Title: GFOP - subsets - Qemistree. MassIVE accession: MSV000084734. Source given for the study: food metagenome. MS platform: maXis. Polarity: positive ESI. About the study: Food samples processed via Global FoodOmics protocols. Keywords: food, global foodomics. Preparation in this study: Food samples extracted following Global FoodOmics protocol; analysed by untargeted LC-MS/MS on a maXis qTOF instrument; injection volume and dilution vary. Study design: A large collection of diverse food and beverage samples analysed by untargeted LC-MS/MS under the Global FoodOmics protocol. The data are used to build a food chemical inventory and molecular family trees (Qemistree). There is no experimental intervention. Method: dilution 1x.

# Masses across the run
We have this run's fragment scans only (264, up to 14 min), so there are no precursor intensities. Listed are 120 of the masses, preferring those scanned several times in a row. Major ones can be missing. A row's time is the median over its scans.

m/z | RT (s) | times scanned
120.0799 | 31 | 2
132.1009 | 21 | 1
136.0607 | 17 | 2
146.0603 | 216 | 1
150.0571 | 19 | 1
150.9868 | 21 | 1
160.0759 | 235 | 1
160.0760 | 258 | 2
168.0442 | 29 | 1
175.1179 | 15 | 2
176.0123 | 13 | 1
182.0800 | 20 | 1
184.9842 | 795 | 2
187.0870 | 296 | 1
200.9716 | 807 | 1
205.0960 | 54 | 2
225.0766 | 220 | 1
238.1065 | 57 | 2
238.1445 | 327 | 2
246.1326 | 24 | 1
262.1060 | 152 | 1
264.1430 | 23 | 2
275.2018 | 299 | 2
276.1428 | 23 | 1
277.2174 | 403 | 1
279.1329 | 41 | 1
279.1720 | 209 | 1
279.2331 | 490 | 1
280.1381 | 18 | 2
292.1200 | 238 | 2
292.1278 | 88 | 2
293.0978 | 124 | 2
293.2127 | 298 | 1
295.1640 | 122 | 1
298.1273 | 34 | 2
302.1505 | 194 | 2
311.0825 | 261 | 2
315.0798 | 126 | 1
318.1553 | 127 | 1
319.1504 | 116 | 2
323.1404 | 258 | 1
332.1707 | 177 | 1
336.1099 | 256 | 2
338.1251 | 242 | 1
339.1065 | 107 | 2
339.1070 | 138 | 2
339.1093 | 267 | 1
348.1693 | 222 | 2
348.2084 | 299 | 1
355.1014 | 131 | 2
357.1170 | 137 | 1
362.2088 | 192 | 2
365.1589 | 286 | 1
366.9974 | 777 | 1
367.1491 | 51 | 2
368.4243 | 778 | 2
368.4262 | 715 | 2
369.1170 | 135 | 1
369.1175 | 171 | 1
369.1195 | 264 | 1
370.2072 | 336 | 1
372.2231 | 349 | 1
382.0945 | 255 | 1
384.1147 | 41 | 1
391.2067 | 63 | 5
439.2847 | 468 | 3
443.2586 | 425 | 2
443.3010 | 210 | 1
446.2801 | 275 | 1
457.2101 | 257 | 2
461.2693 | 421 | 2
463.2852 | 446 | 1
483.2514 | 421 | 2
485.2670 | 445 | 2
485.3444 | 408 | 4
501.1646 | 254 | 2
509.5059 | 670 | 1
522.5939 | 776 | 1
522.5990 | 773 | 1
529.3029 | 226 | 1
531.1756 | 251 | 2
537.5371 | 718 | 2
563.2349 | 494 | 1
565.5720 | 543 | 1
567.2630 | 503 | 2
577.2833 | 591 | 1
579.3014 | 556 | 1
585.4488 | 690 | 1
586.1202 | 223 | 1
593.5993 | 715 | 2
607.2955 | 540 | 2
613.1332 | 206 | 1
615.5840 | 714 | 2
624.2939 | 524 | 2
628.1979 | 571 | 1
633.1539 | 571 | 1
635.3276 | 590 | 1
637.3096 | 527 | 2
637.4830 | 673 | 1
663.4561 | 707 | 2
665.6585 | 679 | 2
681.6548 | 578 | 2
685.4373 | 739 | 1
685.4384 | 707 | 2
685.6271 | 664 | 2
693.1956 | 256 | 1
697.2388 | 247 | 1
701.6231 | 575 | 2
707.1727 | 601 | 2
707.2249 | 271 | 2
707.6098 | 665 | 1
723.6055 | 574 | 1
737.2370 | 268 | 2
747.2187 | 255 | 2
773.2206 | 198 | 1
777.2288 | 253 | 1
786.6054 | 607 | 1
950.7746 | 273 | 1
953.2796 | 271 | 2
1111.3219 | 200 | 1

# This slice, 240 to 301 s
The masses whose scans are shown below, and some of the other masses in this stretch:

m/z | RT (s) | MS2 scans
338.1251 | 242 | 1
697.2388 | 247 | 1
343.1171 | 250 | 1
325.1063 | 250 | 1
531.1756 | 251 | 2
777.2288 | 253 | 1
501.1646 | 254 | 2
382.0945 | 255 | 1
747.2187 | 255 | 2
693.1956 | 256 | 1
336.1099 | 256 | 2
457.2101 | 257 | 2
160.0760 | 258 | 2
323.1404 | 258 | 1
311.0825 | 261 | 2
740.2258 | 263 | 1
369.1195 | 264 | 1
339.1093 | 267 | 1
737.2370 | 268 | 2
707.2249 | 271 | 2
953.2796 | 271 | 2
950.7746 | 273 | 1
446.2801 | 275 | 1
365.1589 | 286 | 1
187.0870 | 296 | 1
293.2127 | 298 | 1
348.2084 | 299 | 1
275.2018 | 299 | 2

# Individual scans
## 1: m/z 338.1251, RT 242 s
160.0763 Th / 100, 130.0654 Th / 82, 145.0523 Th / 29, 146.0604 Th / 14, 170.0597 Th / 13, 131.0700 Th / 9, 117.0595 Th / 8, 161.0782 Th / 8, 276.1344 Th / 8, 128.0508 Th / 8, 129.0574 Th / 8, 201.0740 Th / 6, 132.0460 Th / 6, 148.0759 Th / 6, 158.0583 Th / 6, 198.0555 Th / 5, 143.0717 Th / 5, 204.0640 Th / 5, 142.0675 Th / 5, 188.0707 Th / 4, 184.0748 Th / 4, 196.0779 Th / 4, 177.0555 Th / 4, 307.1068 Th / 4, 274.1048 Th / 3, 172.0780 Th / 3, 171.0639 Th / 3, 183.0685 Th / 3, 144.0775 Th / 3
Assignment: Likely formula C16H19NO7 ([M+H]+, ion C16H20NO7+). Estimated probability 0.94.
Peak assignments: 204.0640 C11H10NO3+ | 201.0740 C9H13O5+ | 196.0779 C13H10NO+ | 188.0707 C11H10NO2+ | 184.0748 C12H10NO+ | 177.0555 C10H9O3+ | 170.0597 C11H8NO+ | 160.0763 C10H10NO+ | 148.0759 C9H10NO+ | 146.0604 C9H8NO+ | 143.0717 C7H11O3+ | 132.0460 C8H6NO+ | 130.0654 C9H8N+ | 128.0508 C9H6N+

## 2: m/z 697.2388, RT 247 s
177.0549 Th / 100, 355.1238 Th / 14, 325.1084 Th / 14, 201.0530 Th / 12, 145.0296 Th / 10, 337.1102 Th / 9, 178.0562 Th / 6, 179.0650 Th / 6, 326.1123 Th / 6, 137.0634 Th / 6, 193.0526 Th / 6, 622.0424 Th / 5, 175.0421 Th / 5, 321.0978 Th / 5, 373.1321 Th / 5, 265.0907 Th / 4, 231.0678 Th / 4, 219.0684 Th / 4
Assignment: Ion formula C32H41O17+; adduct and structure open. Estimated probability 0.92.
Peak assignments: 355.1238 C13H23O11+ | 325.1084 C19H17O5+ | 321.0978 C16H17O7+ | 265.0907 C10H17O8+ | 201.0530 C12H9O3+ | 177.0549 C10H9O3+ | 145.0296 C9H5O2+

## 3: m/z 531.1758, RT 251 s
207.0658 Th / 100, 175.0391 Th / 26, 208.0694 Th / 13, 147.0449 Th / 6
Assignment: Ion formula C23H31O14+; adduct and structure open. Estimated probability 1.00. Likely class: Cinnamic acids and derivatives.
Peak assignments: 207.0658 C11H11O4+ | 175.0391 C10H7O3+ | 147.0449 C9H7O2+

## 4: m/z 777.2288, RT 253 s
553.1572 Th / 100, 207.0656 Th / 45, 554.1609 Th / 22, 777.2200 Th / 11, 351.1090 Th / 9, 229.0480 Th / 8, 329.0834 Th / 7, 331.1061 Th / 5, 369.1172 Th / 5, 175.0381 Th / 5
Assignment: Likely formula C34H42O19 ([M+Na]+, ion C34H42NaO19+). Estimated probability 1.00. Likely class: Cinnamic acids and derivatives.
Chance of each structure for C34H42O19 [M+Na]+: 1,2-Disinapoylgentiobiose, COc1cc(C=CC(=O)OC2OC(COC3OC(CO)C(O)C(O)C3O)C(O)C(O)C2OC(=O)C=Cc2cc(OC)c(O)c(OC)c2)cc(OC)c1O (0.21) | Sibiricose A4, COc1cc(C=CC(=O)OC2C(CO)OC(OC3(CO)OC(CO)C(O)C3OC(=O)C=Cc3cc(OC)c(O)c(OC)c3)C(O)C2O)cc(OC)c1O (0.07) | COc1cc(C=CC(=O)OCC2OC(OCC3OC(OC(=O)C=Cc4cc(OC)c(O)c(OC)c4)C(O)C(O)C3O)C(O)C(O)C2O)cc(OC)c1O (0.06) | COc1cc(C=CC(=O)OC2OC(COC3OC(CO)C(O)C(O)C3O)C(OC(=O)C=Cc3cc(OC)c(O)c(OC)c3)C(O)C2O)cc(OC)c1O (0.04) | 3',6-Disinapoylsucrose, COc1cc(C=CC(=O)OCC2OC(OC3(CO)OC(CO)C(O)C3OC(=O)C=Cc3cc(OC)c(O)c(OC)c3)C(O)C(O)C2O)cc(OC)c1O (0.04) | something else (0.58)
Peak assignments: 777.2200 C34H42NaO19+ (precursor) | 207.0656 C11H11O4+

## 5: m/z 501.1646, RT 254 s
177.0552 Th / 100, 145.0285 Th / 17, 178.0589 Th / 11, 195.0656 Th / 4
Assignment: Likely formula C22H30O14 ([M+H-H2O]+, ion C22H29O13+). Estimated probability 0.88.
Chance of each structure for C22H30O14 [M+H-H2O]+: Sibiricose A5, COc1cc(C=CC(=O)OC2C(O)C(CO)OC2(CO)OC2OC(CO)C(O)C(O)C2O)ccc1O (0.08) | Arillatose B, COc1cc(C=CC(=O)OCC2OC(OC3(CO)OC(CO)C(O)C3O)C(O)C(O)C2O)ccc1O (0.06) | something else (0.86)
Peak assignments: 195.0656 C10H11O4+ | 177.0552 C10H9O3+ | 145.0285 C9H5O2+

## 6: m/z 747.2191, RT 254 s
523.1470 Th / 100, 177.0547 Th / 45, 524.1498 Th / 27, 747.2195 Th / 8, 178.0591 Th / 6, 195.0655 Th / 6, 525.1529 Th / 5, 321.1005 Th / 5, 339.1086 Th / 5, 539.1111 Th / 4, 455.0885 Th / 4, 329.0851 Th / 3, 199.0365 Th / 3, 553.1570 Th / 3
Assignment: Likely formula C33H40O18 ([M+Na]+, ion C33H40NaO18+).

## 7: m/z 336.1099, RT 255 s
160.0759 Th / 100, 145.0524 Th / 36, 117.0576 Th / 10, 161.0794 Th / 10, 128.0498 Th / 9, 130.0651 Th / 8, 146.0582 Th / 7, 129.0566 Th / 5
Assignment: [M+H]+ of C16H17NO7; a weak lead is COn1cc(CC2(O)C(=O)OC3C(O)COC32O)c2ccccc21 or something close to it. Estimated probability 0.53.
Peak assignments: 160.0759 C10H10NO+ | 130.0651 C9H8N+ | 128.0498 C9H6N+

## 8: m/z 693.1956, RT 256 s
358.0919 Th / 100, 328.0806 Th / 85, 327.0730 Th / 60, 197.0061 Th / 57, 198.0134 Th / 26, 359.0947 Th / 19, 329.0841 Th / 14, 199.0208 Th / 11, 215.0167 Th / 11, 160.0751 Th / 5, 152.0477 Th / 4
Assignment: Appears at about the same time as scan 7, and together they fit one molecule, C16H17NO7, as [M+H]+ there and [2M+Na]+ here. That would make the ion C32H34N2NaO14+.

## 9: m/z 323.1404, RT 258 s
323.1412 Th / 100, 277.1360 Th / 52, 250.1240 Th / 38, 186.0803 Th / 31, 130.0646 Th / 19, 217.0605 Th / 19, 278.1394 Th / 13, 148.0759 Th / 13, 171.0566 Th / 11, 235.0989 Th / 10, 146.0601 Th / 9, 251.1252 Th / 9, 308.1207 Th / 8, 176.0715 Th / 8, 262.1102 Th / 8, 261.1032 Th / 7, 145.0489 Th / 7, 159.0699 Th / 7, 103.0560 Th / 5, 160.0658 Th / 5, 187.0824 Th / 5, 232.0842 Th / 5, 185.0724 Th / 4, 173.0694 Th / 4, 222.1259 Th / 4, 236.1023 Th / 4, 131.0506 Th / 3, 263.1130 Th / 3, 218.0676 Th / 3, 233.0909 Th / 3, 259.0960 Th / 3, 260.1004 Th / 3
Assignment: Likely formula C19H18N2O3 ([M+H]+, ion C19H19N2O3+). Estimated probability 0.77.
Peak assignments: 323.1412 C19H19N2O3+ (precursor) | 277.1360 C18H17N2O+ (loss of CH2O2) | 261.1032 C17H13N2O+ (loss of C2H6O2) | 250.1240 C17H16NO+ (loss of C2H3NO2) | 233.0909 C12H13N2O3+ (loss of C7H6) | 222.1259 C16H16N+ | 217.0605 C11H9N2O3+ | 185.0724 C11H9N2O+ | 176.0715 C10H10NO2+ | 173.0694 C10H9N2O+ | 171.0566 C10H7N2O+ | 148.0759 C9H10NO+ | 146.0601 C9H8NO+ | 131.0506 C9H7O+ | 130.0646 C9H8N+ | 103.0560 C8H7+

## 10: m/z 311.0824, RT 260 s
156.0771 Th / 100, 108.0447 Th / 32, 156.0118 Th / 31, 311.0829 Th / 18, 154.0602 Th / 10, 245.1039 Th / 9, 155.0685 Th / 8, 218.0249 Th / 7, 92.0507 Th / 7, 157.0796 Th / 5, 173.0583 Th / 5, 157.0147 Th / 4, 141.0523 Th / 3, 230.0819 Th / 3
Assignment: [M+H]+ of C12H14N4O4S, probably Sulfadimethoxine, COc1cc(NS(=O)(=O)c2ccc(N)cc2)nc(OC)n1. Estimated probability 0.72. Likely class: Benzene and substituted derivatives. This scan alone may not settle the call.
Chance of each structure for C12H14N4O4S [M+H]+: Sulfadimethoxine, COc1cc(NS(=O)(=O)c2ccc(N)cc2)nc(OC)n1 (0.72) | sulphamoprine, COc1cc(OC)nc(NS(=O)(=O)c2ccc(N)cc2)n1 (0.08) | Sulfadoxine, COc1ncnc(NS(=O)(=O)c2ccc(N)cc2)c1OC (0.05) | something else (0.15)
Peak assignments: 311.0829 C12H15N4O4S+ (precursor) | 245.1039 C12H13N4O2+ (loss of H2O2S) | 156.0771 C6H10N3O2+ (*Nc1cc(OC)nc(OC)n1) | 156.0118 C6H6NO2S+ (*S(=O)(=O)c1ccc(N)cc1) | 154.0602 C6H8N3O2+ (*Nc1cc(OC)nc(OC)n1) | 108.0447 C6H6NO+ | 92.0507 C6H6N+ (*c1ccc(N)cc1)

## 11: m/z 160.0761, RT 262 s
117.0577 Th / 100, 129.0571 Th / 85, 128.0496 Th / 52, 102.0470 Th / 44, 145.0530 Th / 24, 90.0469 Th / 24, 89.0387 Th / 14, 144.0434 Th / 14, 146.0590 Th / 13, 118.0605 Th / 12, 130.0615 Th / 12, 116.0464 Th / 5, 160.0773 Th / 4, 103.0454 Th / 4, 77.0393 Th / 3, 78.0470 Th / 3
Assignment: Ion formula C10H10NO+; adduct and structure open. Estimated probability 1.00.
Peak assignments: 160.0773 C10H10NO+ (precursor) | 146.0590 C9H8NO+ (loss of CH2) | 144.0434 C9H6NO+ (loss of CH4) | 128.0496 C9H6N+ (loss of CH4O) | 89.0387 C7H5+ (loss of C3H5NO)

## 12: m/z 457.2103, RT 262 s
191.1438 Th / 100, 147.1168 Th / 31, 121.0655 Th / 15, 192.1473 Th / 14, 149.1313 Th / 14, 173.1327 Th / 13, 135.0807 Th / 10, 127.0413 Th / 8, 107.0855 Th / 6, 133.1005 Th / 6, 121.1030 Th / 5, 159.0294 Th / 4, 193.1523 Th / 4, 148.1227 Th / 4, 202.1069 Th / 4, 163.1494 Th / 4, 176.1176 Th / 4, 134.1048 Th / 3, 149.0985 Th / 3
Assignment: Ion formula C22H33O10+; adduct and structure open. Estimated probability 0.94.
Peak assignments: 191.1438 C13H19O+ | 173.1327 C13H17+ | 159.0294 C6H7O5+ | 149.1313 C11H17+ | 147.1168 C11H15+ | 135.0807 C9H11O+ | 133.1005 C10H13+ | 121.1030 C9H13+ | 121.0655 C8H9O+ | 107.0855 C8H11+

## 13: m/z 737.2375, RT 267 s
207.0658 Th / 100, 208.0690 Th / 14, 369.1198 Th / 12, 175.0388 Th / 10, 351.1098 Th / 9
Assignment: Likely formula C34H42O19 ([M+H-H2O]+, ion C34H41O18+). Estimated probability 0.95. Likely class: Cinnamic acids and derivatives.
Chance of each structure for C34H42O19 [M+H-H2O]+: 1,2-Disinapoylgentiobiose, COc1cc(C=CC(=O)OC2OC(COC3OC(CO)C(O)C(O)C3O)C(O)C(O)C2OC(=O)C=Cc2cc(OC)c(O)c(OC)c2)cc(OC)c1O (0.06) | 3',6-Disinapoylsucrose, COc1cc(C=CC(=O)OCC2OC(OC3(CO)OC(CO)C(O)C3OC(=O)C=Cc3cc(OC)c(O)c(OC)c3)C(O)C(O)C2O)cc(OC)c1O (0.06) | COc1cc(C=CC(=O)OCC2OC(CO)(OC3OC(CO)C(O)C(OC(=O)C=Cc4cc(OC)c(O)c(OC)c4)C3O)C(O)C2O)cc(OC)c1O (0.03) | something else (0.85)
Peak assignments: 369.1198 C17H21O9+ | 207.0658 C11H11O4+ | 175.0388 C10H7O3+

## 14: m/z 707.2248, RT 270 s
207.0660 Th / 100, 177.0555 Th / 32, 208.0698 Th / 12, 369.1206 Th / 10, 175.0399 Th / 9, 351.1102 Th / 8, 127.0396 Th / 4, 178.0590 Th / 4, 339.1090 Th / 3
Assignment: Ion formula C33H39O17+; adduct and structure open. Estimated probability 0.96. Likely class: Cinnamic acids and derivatives.
Chance of each structure for C33H40O18 [M+H-H2O]+: 2-Feruloyl-1-sinapoylgentiobiose, COc1cc(C=CC(=O)OC2C(OC(=O)C=Cc3cc(OC)c(O)c(OC)c3)OC(COC3OC(CO)C(O)C(O)C3O)C(O)C2O)ccc1O (0.06) | Arillanin A, COc1cc(C=CC(=O)OC2C(O)C(CO)OC2(CO)OC2OC(COC(=O)C=Cc3cc(OC)c(O)c(OC)c3)C(O)C(O)C2O)ccc1O (0.04) | COc1cc(C=CC(=O)OC2C(O)C(CO)OC(OC3(CO)OC(COC(=O)C=Cc4cc(OC)c(O)c(OC)c4)C(O)C3O)C2O)ccc1O (0.03) | something else (0.87)
Peak assignments: 369.1206 C17H21O9+ | 207.0660 C11H11O4+ | 177.0555 C10H9O3+ | 175.0399 C10H7O3+ | 127.0396 C6H7O3+

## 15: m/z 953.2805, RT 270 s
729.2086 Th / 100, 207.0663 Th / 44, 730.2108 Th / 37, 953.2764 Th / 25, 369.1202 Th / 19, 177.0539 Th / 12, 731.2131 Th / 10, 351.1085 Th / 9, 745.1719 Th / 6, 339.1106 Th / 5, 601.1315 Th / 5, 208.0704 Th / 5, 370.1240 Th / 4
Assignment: Likely formula C44H50O22 ([M+Na]+, ion C44H50NaO22+). Estimated probability 0.93. Likely class: Cinnamic acids and derivatives.
Chance of each structure for C44H50O22 [M+Na]+: 2-Feruloyl-1,2'-disinapoylgentiobiose, COc1cc(C=CC(=O)OC2C(OC(=O)C=Cc3cc(OC)c(O)c(OC)c3)OC(COC3OC(CO)C(O)C(O)C3OC(=O)C=Cc3cc(OC)c(O)c(OC)c3)C(O)C2O)ccc1O (0.21) | COc1cc(C=CC(=O)OC2C(OC(=O)C=Cc3cc(OC)c(O)c(OC)c3)OC(COC3OC(COC(=O)C=Cc4cc(OC)c(O)c(OC)c4)C(O)C(O)C3O)C(O)C2O)ccc1O (in silico) (0.05) | COc1cc(C=CC(=O)OC2C(OCC3OC(OC(=O)C=Cc4cc(OC)c(O)c(OC)c4)C(OC(=O)C=Cc4cc(OC)c(O)c(OC)c4)C(O)C3O)OC(CO)C(O)C2O)ccc1O (in silico) (0.04) | something else (0.70)
Peak assignments: 953.2764 C44H50NaO22+ (precursor) | 339.1106 C16H19O8+ | 207.0663 C11H11O4+

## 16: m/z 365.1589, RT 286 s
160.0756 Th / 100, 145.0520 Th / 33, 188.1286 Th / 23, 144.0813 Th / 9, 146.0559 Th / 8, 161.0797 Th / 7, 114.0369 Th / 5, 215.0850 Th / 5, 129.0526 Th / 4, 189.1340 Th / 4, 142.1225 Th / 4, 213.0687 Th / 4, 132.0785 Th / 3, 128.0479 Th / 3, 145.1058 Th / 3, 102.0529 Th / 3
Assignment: Tentative composition C19H25O7+. This scan alone may not settle the call. Some main peaks are unassigned, so the spectrum may be mixed.

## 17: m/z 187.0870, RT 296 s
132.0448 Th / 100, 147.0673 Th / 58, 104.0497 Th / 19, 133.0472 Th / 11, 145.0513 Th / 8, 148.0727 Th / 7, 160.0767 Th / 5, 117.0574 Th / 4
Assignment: Likely formula C11H10N2O ([M+H]+, ion C11H11N2O+). Estimated probability 0.99. Likely class: Indoles and derivatives.
Chance of each structure for C11H10N2O [M+H]+: 2-(5-methoxy-1H-indol-3-yl)acetonitrile, COc1ccc2[nH]cc(CC#N)c2c1 (0.44) | COc1ccc2c(CC#N)c[nH]c2c1 (0.13) | Caulilexin C, COn1cc(CC#N)c2ccccc21 (0.04) | COc1cccc2[nH]cc(CC#N)c12 (0.04) | something else (0.35)
Peak assignments: 160.0767 C10H10NO+ (loss of HCN) | 132.0448 C8H6NO+ (loss of C3H5N) | 104.0497 C7H6N+ (loss of C4H5NO)

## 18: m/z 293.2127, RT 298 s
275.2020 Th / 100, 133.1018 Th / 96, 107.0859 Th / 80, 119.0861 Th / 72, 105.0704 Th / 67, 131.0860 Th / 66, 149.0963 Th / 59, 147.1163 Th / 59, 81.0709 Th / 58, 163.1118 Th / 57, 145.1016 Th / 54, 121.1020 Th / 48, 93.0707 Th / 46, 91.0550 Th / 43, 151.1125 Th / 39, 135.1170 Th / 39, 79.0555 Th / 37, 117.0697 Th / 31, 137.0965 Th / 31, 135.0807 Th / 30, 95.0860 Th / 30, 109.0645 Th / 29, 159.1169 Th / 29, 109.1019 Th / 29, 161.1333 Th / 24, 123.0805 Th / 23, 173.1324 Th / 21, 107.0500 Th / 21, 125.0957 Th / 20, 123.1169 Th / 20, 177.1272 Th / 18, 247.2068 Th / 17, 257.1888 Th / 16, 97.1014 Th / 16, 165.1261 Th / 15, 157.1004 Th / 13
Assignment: Ion formula C18H29O3+; adduct and structure open. Estimated probability 1.00.
Peak assignments: 275.2020 C18H27O2+ (loss of H2O) | 257.1888 C18H25O+ (loss of 2 H2O) | 247.2068 C17H27O+ (loss of CH2O2) | 177.1272 C12H17O+ | 173.1324 C13H17+ | 165.1261 C11H17O+ | 163.1118 C11H15O+ | 161.1333 C12H17+ | 159.1169 C12H15+ | 157.1004 C12H13+ | 151.1125 C10H15O+ | 149.0963 C10H13O+ | 147.1163 C11H15+ | 145.1016 C11H13+ | 137.0965 C9H13O+ | 135.1170 C10H15+ | 135.0807 C9H11O+ | 133.1018 C10H13+ | 131.0860 C10H11+ | 125.0957 C8H13O+ | 123.1169 C9H15+ | 123.0805 C8H11O+ | 121.1020 C9H13+ | 119.0861 C9H11+ | 117.0697 C9H9+ | 109.1019 C8H13+ | 109.0645 C7H9O+ | 107.0859 C8H11+ | 107.0500 C7H7O+ | 105.0704 C8H9+ | 97.1014 C7H13+ | 95.0860 C7H11+ | 93.0707 C7H9+ | 91.0550 C7H7+ | 81.0709 C6H9+ | 79.0555 C6H7+

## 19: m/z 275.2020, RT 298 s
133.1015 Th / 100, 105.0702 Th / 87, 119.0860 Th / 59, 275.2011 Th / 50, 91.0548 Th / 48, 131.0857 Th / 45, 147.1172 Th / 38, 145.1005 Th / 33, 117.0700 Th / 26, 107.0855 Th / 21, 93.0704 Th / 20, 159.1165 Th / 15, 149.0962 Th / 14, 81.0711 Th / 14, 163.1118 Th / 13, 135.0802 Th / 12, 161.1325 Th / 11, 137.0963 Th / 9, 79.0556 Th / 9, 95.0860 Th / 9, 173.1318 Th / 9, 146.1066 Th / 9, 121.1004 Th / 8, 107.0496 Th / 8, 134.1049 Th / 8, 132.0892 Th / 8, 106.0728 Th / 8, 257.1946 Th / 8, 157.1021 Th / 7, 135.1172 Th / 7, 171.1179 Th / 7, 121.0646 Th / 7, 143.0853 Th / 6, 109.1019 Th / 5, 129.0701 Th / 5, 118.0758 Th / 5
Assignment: Ion formula C18H27O2+; adduct and structure open. Estimated probability 1.00. Likely class: Fatty Acyls.
Peak assignments: 275.2011 C18H27O2+ (precursor) | 173.1318 C13H17+ | 171.1179 C13H15+ | 163.1118 C11H15O+ | 161.1325 C12H17+ | 159.1165 C12H15+ | 157.1021 C12H13+ | 149.0962 C10H13O+ | 147.1172 C11H15+ | 145.1005 C11H13+ | 143.0853 C11H11+ | 137.0963 C9H13O+ | 135.1172 C10H15+ | 135.0802 C9H11O+ | 133.1015 C10H13+ | 131.0857 C10H11+ | 129.0701 C10H9+ | 121.1004 C9H13+ | 121.0646 C8H9O+ | 119.0860 C9H11+ | 117.0700 C9H9+ | 109.1019 C8H13+ | 107.0855 C8H11+ | 107.0496 C7H7O+ | 105.0702 C8H9+ | 95.0860 C7H11+ | 93.0704 C7H9+ | 91.0548 C7H7+ | 81.0711 C6H9+ | 79.0556 C6H7+

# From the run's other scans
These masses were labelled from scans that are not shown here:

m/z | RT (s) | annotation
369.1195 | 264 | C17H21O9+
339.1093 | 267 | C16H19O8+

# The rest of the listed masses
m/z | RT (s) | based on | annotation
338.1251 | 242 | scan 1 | probably C16H19NO7 [M+H]+
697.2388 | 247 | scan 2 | C32H41O17+
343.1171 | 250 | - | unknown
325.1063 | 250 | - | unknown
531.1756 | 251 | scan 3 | C23H31O14+
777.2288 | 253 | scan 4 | probably C34H42O19 [M+Na]+
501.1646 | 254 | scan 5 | probably C22H30O14 [M+H-H2O]+
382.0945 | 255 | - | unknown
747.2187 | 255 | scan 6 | probably C33H40O18 [M+Na]+
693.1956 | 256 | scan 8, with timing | probably [2M+Na]+ of the molecule that gives 336.1099 (tentatively COn1cc(CC2(O)C(=O)OC3C(O)COC32O)c2ccccc21 or an isomer)
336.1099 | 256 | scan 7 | tentatively COn1cc(CC2(O)C(=O)OC3C(O)COC32O)c2ccccc21 or an isomer, C16H17NO7 [M+H]+
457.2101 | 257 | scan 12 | C22H33O10+
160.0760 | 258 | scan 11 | C10H10NO+
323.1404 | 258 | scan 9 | probably C19H18N2O3 [M+H]+
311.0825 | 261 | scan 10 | likely Sulfadimethoxine, C12H14N4O4S [M+H]+, often an added standard
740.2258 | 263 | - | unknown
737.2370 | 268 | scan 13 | probably C34H42O19 [M+H-H2O]+
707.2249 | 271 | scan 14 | C33H39O17+
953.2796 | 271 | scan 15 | probably C44H50O22 [M+Na]+
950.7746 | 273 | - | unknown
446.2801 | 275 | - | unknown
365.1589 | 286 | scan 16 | tentatively C19H25O7+ (the spectrum may be mixed)
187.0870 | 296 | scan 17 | probably C11H10N2O [M+H]+
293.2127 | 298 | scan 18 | C18H29O3+
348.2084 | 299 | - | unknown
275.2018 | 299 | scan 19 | C18H27O2+

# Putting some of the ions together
- At 256 s, 2 masses probably come from one molecule, tentatively COn1cc(CC2(O)C(=O)OC3C(O)COC32O)c2ccccc21 or an isomer (C16H17NO7): 336.1099 [M+H]+ and 693.1956 [2M+Na]+.